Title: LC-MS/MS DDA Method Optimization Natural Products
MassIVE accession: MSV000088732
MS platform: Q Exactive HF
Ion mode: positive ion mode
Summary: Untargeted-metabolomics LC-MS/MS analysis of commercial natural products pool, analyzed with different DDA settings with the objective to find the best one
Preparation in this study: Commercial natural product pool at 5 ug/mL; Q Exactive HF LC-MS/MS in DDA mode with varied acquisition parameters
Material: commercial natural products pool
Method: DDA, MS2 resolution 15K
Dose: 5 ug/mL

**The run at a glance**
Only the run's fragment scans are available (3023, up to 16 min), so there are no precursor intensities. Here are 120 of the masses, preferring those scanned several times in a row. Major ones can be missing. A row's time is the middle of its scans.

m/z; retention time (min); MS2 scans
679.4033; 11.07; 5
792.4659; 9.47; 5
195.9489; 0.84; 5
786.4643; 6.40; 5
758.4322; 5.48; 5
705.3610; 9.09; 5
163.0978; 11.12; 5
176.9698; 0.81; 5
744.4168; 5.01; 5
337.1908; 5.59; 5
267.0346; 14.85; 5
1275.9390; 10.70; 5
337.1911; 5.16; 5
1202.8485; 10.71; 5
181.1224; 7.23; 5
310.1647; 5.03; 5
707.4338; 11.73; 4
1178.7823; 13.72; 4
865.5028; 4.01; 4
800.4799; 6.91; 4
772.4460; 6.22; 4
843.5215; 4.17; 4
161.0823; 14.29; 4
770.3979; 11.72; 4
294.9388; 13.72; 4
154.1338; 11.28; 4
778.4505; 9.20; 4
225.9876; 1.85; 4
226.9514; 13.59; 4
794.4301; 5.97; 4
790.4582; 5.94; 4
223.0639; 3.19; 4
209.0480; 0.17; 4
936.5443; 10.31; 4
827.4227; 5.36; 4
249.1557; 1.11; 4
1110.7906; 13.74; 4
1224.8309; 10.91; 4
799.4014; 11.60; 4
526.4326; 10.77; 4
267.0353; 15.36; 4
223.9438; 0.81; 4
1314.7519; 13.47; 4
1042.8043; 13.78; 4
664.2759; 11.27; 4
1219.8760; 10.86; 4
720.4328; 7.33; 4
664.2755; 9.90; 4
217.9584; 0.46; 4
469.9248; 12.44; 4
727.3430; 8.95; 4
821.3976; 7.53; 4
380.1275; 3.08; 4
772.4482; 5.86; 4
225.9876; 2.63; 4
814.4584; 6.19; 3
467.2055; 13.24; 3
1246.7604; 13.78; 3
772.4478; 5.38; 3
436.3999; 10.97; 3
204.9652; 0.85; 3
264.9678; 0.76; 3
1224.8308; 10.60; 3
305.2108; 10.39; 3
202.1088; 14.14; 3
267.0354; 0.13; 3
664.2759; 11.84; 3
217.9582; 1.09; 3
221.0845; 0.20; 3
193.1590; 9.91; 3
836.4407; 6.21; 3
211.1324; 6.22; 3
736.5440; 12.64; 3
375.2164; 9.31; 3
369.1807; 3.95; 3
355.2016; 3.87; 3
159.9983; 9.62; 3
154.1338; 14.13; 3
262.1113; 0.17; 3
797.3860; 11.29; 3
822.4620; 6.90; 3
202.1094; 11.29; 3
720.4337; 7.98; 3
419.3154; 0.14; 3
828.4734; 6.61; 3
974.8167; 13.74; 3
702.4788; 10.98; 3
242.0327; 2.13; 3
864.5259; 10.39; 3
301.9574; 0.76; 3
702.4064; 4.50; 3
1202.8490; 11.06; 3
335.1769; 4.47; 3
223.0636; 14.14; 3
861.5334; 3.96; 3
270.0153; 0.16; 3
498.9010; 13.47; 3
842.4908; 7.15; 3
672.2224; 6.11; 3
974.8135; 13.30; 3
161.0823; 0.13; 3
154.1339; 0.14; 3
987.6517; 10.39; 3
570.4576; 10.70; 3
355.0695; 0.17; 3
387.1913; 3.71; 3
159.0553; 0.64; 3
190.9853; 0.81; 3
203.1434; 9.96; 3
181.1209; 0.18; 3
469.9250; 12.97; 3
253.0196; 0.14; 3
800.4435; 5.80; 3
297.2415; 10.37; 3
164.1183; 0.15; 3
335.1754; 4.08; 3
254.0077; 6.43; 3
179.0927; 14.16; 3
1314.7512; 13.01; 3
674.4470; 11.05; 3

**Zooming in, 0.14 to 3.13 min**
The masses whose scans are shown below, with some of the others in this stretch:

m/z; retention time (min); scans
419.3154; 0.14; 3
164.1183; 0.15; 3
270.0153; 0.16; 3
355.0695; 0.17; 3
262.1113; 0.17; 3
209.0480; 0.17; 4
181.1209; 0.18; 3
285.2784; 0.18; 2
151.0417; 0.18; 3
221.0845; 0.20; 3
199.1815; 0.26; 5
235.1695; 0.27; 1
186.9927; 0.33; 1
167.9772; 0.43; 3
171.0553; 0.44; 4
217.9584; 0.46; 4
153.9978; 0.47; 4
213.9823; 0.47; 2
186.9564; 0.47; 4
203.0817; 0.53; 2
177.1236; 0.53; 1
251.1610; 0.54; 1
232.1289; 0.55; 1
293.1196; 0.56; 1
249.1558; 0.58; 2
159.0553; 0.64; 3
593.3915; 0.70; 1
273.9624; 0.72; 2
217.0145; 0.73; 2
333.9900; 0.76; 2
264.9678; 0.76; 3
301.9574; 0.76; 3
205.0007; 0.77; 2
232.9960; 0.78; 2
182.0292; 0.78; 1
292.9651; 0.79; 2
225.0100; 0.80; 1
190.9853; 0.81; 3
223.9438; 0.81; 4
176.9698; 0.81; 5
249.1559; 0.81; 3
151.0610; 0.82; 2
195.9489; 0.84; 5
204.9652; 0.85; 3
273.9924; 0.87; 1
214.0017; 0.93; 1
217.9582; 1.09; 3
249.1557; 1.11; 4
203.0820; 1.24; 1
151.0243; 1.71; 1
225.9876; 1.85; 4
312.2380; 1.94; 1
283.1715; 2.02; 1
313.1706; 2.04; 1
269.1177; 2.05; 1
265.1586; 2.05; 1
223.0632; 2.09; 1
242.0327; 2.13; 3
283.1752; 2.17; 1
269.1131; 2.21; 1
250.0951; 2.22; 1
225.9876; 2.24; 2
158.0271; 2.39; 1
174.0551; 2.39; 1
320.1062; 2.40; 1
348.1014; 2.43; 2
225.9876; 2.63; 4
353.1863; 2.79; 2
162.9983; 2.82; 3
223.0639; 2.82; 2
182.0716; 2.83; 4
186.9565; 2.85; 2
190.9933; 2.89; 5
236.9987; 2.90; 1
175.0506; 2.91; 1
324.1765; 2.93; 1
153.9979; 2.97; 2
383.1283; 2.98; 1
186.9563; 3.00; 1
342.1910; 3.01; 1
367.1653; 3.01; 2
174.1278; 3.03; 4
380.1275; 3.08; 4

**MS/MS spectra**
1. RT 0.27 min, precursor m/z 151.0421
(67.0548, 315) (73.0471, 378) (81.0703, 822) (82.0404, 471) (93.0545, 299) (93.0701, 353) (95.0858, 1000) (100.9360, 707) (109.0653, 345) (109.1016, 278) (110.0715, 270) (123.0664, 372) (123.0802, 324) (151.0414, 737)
Small ions: 93.0545 C3H9O3+.

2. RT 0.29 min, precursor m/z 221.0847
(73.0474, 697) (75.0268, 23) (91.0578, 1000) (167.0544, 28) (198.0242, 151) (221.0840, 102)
Reads as metal adduct ion. A better scan would help confirm this. (p = 0.95)

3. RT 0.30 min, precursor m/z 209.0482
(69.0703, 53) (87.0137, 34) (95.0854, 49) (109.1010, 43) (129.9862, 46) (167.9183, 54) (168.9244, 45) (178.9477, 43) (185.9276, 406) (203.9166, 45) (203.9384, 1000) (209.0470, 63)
Reads as inorganic or metal-containing ion. (p = 0.80)

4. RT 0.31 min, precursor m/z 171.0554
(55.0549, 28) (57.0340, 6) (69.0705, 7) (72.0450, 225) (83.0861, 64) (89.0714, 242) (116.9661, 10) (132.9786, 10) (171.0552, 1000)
Small ions: 89.0714 C3H9N2O+, 55.0549 C4H7+.

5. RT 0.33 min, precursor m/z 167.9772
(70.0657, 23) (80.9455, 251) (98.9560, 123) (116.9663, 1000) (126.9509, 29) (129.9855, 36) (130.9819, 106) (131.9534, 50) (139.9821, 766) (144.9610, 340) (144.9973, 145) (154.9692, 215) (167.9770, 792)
Reads as inorganic or metal-containing ion. (p = 0.80)

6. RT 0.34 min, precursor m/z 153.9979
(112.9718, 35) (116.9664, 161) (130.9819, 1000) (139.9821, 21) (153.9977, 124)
Reads as inorganic or metal-containing ion. (p = 0.80)

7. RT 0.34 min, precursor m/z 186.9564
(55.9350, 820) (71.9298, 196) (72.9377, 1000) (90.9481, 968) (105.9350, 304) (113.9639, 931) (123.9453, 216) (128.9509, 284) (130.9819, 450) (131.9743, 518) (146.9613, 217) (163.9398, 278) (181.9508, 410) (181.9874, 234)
Reads as inorganic or metal-containing ion. (p = 0.80)

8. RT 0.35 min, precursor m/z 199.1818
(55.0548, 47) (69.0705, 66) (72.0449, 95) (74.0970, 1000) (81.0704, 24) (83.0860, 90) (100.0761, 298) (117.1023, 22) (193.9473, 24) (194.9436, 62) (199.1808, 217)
Small ions: 100.0761 C5H10NO+, 83.0860 C6H11+, 74.0970 C4H12N+, 72.0449 C3H6NO+, 69.0705 C5H9+.

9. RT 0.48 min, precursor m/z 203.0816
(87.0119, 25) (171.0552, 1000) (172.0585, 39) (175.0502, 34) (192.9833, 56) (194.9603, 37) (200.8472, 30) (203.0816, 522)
The ion is C11H11N2O2+. (p = 0.99).
Assigned peaks: 171.0552 = C10H7N2O+ loss of CH4O | 203.0816 = C11H11N2O2+ (precursor)

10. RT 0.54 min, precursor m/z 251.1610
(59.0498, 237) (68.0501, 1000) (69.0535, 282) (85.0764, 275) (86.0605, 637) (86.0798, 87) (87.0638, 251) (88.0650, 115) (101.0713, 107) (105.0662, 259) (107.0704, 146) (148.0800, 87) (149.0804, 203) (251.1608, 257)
Small ions: 107.0704 C4H11O3+, 105.0662 C3H9N2O2+, 101.0713 C4H9N2O+, 86.0605 C4H8NO+, 85.0764 C4H9N2+, 59.0498 C3H7O+. Candidate ion formulas, none certain: C10H23N2O5+, score 0.28.

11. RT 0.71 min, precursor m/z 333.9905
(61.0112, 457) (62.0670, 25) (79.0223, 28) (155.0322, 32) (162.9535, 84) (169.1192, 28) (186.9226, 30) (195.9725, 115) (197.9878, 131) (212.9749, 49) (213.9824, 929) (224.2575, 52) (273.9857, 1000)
Reads as inorganic or metal-containing ion. (p = 0.80)

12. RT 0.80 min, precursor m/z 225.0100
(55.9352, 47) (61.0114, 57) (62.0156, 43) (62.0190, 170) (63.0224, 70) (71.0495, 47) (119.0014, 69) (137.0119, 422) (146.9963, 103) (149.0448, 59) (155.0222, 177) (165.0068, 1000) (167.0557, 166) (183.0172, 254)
Ion formula probably C7H10KN2O2S+. (p = 0.85).
Assigned peaks: 61.0114 = C2H5S+ | 71.0495 = C4H7O+ | 119.0014 = C4H4KN2+ | 137.0119 = C4H6KN2O+ loss of C3H4OS | 146.9963 = C5H4KN2O+ loss of C2H6OS | 155.0222 = C4H8KN2O2+ loss of C3H2S | 165.0068 = C5H6KN2O2+ loss of C2H4S

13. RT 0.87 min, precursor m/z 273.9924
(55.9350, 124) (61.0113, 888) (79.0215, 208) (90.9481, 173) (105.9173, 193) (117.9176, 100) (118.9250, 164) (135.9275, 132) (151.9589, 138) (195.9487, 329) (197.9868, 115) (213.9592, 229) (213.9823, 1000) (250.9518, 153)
Reads as inorganic or metal-containing ion. (p = 0.65)

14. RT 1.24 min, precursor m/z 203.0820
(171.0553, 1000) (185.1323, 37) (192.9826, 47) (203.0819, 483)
The ion is C11H11N2O2+. (p = 0.99).
Assigned peaks: 171.0553 = C10H7N2O+ loss of CH4O | 203.0819 = C11H11N2O2+ (precursor)

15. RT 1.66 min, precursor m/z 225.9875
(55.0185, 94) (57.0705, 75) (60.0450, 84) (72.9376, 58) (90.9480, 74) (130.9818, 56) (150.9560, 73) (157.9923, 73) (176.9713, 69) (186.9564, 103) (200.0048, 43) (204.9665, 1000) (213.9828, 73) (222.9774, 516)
Reads as inorganic or metal-containing ion. (p = 0.80)

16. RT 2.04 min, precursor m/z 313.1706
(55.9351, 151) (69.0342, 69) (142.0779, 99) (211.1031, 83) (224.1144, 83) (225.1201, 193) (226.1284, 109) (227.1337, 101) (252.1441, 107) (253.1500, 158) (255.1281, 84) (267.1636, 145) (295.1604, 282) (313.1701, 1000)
Mass differences fit H2O to 295.1604, C2H4O2 to 253.1500. Small ions: 69.0342 C4H5O+.

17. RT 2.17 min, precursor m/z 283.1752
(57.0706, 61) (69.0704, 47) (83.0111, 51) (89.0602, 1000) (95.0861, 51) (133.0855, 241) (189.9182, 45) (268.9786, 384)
Best structure, with high confidence: Hexaethylene glycol, OCCOCCOCCOCCOCCOCCO (C12H26O7, [M+H]+). (p = 0.90).
Assigned peaks: 57.0706 = C4H9+ | 69.0704 = C5H9+ | 89.0602 = C4H9O2+ (*CCOCCO) | 95.0861 = C7H11+ | 133.0855 = C6H13O3+ (*CCOCCOCCO)
Ranked candidates for C12H26O7 [M+H]+: 90% Hexaethylene glycol, OCCOCCOCCOCCOCCOCCO | 10% other

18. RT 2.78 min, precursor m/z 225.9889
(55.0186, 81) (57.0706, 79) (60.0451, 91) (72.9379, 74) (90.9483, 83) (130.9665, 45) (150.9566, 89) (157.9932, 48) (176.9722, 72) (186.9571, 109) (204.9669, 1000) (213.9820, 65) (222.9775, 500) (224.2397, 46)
Reads as inorganic or metal-containing ion. (p = 0.80)

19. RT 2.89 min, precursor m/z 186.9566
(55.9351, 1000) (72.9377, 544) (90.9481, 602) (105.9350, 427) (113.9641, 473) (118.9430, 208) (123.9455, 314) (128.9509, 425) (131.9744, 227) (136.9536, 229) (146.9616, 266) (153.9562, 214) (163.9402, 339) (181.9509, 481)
Reads as inorganic or metal-containing ion. (p = 0.80)

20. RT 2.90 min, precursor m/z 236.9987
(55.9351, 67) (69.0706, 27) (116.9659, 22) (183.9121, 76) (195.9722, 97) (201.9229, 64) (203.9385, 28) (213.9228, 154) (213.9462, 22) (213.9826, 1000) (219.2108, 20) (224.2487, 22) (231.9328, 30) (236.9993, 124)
Reads as inorganic or metal-containing ion. (p = 0.80)

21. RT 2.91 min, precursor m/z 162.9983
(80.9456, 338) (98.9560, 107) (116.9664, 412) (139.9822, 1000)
Reads as inorganic or metal-containing ion. (p = 0.80)

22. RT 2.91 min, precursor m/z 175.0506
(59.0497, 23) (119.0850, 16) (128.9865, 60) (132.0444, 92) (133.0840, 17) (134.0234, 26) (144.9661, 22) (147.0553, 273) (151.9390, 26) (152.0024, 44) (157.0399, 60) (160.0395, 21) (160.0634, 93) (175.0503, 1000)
[M+H]+ of C9H6N2O2, probably Toluene diisocyanate, Cc1ccc(N=C=O)cc1N=C=O. (p = 0.72).
Assigned peaks: 132.0444 = C8H6NO+ loss of HNCO | 134.0234 = C7H4NO2+ loss of C2H3N | 147.0553 = C8H7N2O+ loss of CO | 157.0399 = C9H5N2O+ loss of H2O | 175.0503 = C9H7N2O2+ (precursor)
Ranked candidates for C9H6N2O2 [M+H]+: 72% Toluene diisocyanate, Cc1ccc(N=C=O)cc1N=C=O | 11% toluene 2,6-diisocyanate, Cc1c(N=C=O)cccc1N=C=O | 17% other

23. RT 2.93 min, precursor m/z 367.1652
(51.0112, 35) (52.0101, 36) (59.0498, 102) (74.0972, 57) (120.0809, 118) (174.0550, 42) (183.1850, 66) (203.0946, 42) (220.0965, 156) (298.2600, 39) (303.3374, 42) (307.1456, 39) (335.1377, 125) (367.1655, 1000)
Ion C21H23N2O4+, likely [M+H]+ of C21H22N2O4; structure open. (p = 0.80).
Assigned peaks: 51.0112 = C3HN+• | 59.0498 = C3H7O+ | 74.0972 = C4H12N+ | 120.0809 = C8H10N+ | 174.0550 = C10H8NO2+ | 203.0946 = C12H13NO2+• | 220.0965 = C12H14NO3+ | 307.1456 = C19H19N2O2+ loss of C2H4O2 | 367.1655 = C21H23N2O4+ (precursor)
Ranked candidates for C21H22N2O4 [M+H]+: 13% COC(=O)C1=C2Nc3ccccc3C23CCN2C(=O)CCC(C(C)=O)(C1)C23 | 9% Apodine, COC(=O)C1=C2Nc3ccccc3C23CCN2CCC4OC(=O)CC4(C1)C23 | 4% CCC12CC(C(=O)OC)=C3Nc4ccccc4C34CCN(C(=O)C=C1O)C24 | 74% other

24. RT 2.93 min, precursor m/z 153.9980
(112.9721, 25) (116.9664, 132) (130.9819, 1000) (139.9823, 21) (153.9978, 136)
Reads as inorganic or metal-containing ion. (p = 0.80)

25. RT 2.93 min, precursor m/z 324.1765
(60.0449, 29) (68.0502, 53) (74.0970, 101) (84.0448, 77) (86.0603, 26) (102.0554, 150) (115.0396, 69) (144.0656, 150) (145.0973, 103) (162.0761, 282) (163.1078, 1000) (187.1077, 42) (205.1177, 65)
Ion C12H26N3O7+, likely [M+H]+ of C12H25N3O7; structure open. (p = 0.99). Class: Organooxygen compounds.
Assigned peaks: 68.0502 = C4H6N+ | 74.0970 = C4H12N+ | 84.0448 = C4H6NO+ | 102.0554 = C4H8NO2+ | 115.0396 = C5H7O3+ | 144.0656 = C6H10NO3+ | 145.0973 = C6H13N2O2+ | 162.0761 = C6H12NO4+ | 163.1078 = C6H15N2O3+ | 187.1077 = C8H15N2O3+ | 205.1177 = C8H17N2O4+
Ranked candidates for C12H25N3O7 [M+H]+: 27% 4-O-(6-Amino-6-deoxy-glucopyranosyl)-2-deoxy-streptamine, NCC1OC(OC2C(N)CC(N)C(O)C2O)C(O)C(O)C1O | 21% Paromamine, NC1CC(N)C(OC2OC(CO)C(O)C(O)C2N)C(O)C1O | 10% Tobramycin, fragment AB or degraded, NC1CC(N)C(OC2OC(CO)C(O)C(N)C2O)C(O)C1O | 42% other

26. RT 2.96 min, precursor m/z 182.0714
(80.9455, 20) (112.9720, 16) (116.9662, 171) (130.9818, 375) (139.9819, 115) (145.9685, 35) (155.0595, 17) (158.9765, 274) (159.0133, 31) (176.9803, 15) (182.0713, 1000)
Reads as inorganic or metal-containing ion. (p = 0.80)

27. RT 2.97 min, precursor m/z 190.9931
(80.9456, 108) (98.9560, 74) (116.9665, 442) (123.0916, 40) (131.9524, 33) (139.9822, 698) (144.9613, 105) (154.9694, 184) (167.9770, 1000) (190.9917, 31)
Reads as inorganic or metal-containing ion. (p = 0.80)

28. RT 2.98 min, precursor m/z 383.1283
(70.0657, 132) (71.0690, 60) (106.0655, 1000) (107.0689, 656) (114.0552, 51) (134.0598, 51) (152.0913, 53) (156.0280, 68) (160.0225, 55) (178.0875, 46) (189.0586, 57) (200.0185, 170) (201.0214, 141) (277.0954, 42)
Level 4: C16H20FN4O4P | [M+H]+.
Assigned peaks: 70.0657 = C4H8N+ | 134.0598 = C8H8NO+

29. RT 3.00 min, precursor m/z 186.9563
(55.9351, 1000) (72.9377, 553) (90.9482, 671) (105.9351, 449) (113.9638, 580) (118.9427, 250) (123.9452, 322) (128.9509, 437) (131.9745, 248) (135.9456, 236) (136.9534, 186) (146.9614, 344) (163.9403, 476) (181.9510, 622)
Reads as inorganic or metal-containing ion. (p = 0.80)

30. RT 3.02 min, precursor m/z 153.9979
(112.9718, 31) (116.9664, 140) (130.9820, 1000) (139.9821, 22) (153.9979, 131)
Reads as inorganic or metal-containing ion. (p = 0.80)

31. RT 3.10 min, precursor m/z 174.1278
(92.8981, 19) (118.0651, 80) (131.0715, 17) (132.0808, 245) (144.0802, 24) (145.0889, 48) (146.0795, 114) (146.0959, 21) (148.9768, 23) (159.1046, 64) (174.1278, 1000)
[M+H]+ of C12H15N, probably 2,2,4-Trimethyl-1,2-dihydroquinoline, CC1=CC(C)(C)Nc2ccccc21. (p = 0.88). Class: Quinolines and derivatives.
Assigned peaks: 118.0651 = C8H8N+ loss of C4H8 | 132.0808 = C9H10N+ loss of C3H6 | 144.0802 = C10H10N+ loss of C2H6 | 145.0889 = C10H11N+• | 146.0959 = C10H12N+ loss of C2H4 | 159.1046 = C11H13N+• | 174.1278 = C12H16N+ (precursor)
Ranked candidates for C12H15N [M+H]+: 88% 2,2,4-Trimethyl-1,2-dihydroquinoline, CC1=CC(C)(C)Nc2ccccc21 | 12% other

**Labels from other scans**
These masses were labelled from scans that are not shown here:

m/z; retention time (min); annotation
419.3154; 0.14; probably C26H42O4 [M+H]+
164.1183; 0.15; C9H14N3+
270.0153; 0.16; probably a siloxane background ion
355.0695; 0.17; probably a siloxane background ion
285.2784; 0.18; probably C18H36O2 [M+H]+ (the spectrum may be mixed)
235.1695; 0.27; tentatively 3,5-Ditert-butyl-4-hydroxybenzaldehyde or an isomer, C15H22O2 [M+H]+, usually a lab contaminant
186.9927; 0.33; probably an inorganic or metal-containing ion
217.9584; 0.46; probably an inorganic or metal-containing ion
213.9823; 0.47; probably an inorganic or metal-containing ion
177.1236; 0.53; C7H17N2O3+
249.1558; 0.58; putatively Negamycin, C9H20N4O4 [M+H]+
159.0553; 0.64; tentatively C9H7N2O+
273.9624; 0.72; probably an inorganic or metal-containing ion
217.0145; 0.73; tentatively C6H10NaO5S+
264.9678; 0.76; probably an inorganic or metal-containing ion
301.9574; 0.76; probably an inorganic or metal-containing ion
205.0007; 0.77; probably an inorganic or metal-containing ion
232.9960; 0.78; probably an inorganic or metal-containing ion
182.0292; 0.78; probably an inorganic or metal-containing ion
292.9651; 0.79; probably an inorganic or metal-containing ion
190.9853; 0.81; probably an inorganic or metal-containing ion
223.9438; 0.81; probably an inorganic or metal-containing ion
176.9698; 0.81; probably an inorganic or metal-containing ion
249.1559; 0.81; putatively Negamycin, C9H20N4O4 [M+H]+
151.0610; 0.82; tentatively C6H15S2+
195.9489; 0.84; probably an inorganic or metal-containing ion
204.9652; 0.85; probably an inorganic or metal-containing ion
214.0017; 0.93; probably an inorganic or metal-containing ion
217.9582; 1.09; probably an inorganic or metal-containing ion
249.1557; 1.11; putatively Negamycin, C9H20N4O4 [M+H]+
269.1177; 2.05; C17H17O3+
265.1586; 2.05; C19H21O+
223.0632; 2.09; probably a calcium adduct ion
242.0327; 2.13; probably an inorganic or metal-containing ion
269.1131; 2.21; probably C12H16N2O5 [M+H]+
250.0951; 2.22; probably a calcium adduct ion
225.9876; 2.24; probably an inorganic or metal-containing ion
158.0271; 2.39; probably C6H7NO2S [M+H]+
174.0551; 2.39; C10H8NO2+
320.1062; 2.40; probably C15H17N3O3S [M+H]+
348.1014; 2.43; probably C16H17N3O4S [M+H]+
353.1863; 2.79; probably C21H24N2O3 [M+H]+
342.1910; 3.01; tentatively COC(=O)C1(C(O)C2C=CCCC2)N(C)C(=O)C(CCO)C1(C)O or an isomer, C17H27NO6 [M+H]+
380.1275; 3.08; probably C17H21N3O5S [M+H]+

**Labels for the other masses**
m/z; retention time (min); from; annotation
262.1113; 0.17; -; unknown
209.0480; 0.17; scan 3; probably an inorganic or metal-containing ion
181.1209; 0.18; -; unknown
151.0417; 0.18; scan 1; unknown
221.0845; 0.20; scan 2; probably a metal adduct ion
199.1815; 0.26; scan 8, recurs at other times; unknown (perhaps background, or a peak's tail)
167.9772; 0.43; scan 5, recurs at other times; probably an inorganic or metal-containing ion (perhaps background, or a peak's tail)
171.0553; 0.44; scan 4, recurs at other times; unknown (perhaps background, or a peak's tail)
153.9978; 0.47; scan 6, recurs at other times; probably an inorganic or metal-containing ion (perhaps background, or a peak's tail)
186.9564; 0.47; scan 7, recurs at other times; probably an inorganic or metal-containing ion (perhaps background, or a peak's tail)
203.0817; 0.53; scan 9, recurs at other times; C11H11N2O2+ (perhaps background, or a peak's tail)
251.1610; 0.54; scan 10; unknown
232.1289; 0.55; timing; probably [M+H-NH3]+ of the molecule that gives 249.1558 (putatively Negamycin)
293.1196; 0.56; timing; probably [M+2Na-H]+ of the molecule that gives 249.1558 (putatively Negamycin)
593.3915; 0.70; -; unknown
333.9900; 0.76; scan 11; probably an inorganic or metal-containing ion
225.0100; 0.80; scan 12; tentatively C7H10KN2O2S+
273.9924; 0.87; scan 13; probably an inorganic or metal-containing ion
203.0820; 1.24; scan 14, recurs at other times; C11H11N2O2+ (perhaps background, or a peak's tail)
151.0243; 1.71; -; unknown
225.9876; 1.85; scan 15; probably an inorganic or metal-containing ion
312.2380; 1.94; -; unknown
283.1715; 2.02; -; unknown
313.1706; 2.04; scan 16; unknown
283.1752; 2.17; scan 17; Hexaethylene glycol, C12H26O7 [M+H]+, usually a lab contaminant
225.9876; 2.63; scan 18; probably an inorganic or metal-containing ion
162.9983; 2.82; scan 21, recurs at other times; probably an inorganic or metal-containing ion (perhaps background, or a peak's tail)
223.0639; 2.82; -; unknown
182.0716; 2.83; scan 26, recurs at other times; probably an inorganic or metal-containing ion (perhaps background, or a peak's tail)
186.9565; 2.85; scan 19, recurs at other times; probably an inorganic or metal-containing ion (perhaps background, or a peak's tail)
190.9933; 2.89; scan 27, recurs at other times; probably an inorganic or metal-containing ion (perhaps background, or a peak's tail)
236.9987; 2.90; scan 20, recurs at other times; probably an inorganic or metal-containing ion (perhaps background, or a peak's tail)
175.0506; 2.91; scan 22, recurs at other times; likely Toluene diisocyanate, C9H6N2O2 [M+H]+, usually a lab contaminant (perhaps background, or a peak's tail)
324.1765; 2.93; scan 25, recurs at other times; probably C12H25N3O7 [M+H]+ (perhaps background, or a peak's tail)
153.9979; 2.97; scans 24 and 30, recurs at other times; probably an inorganic or metal-containing ion (perhaps background, or a peak's tail)
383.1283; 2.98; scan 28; probably C16H20FN4O4P [M+H]+
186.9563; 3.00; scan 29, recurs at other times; probably an inorganic or metal-containing ion (perhaps background, or a peak's tail)
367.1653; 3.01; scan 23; probably C21H22N2O4 [M+H]+
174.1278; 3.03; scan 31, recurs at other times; likely 2,2,4-Trimethyl-1,2-dihydroquinoline, C12H15N [M+H]+, usually a lab contaminant (perhaps background, or a peak's tail)

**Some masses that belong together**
- At 0.58 min, 3 masses probably come from one molecule, putatively Negamycin (C9H20N4O4): 249.1558 [M+H]+, 293.1196 [M+2Na-H]+ and 232.1289 [M+H-NH3]+.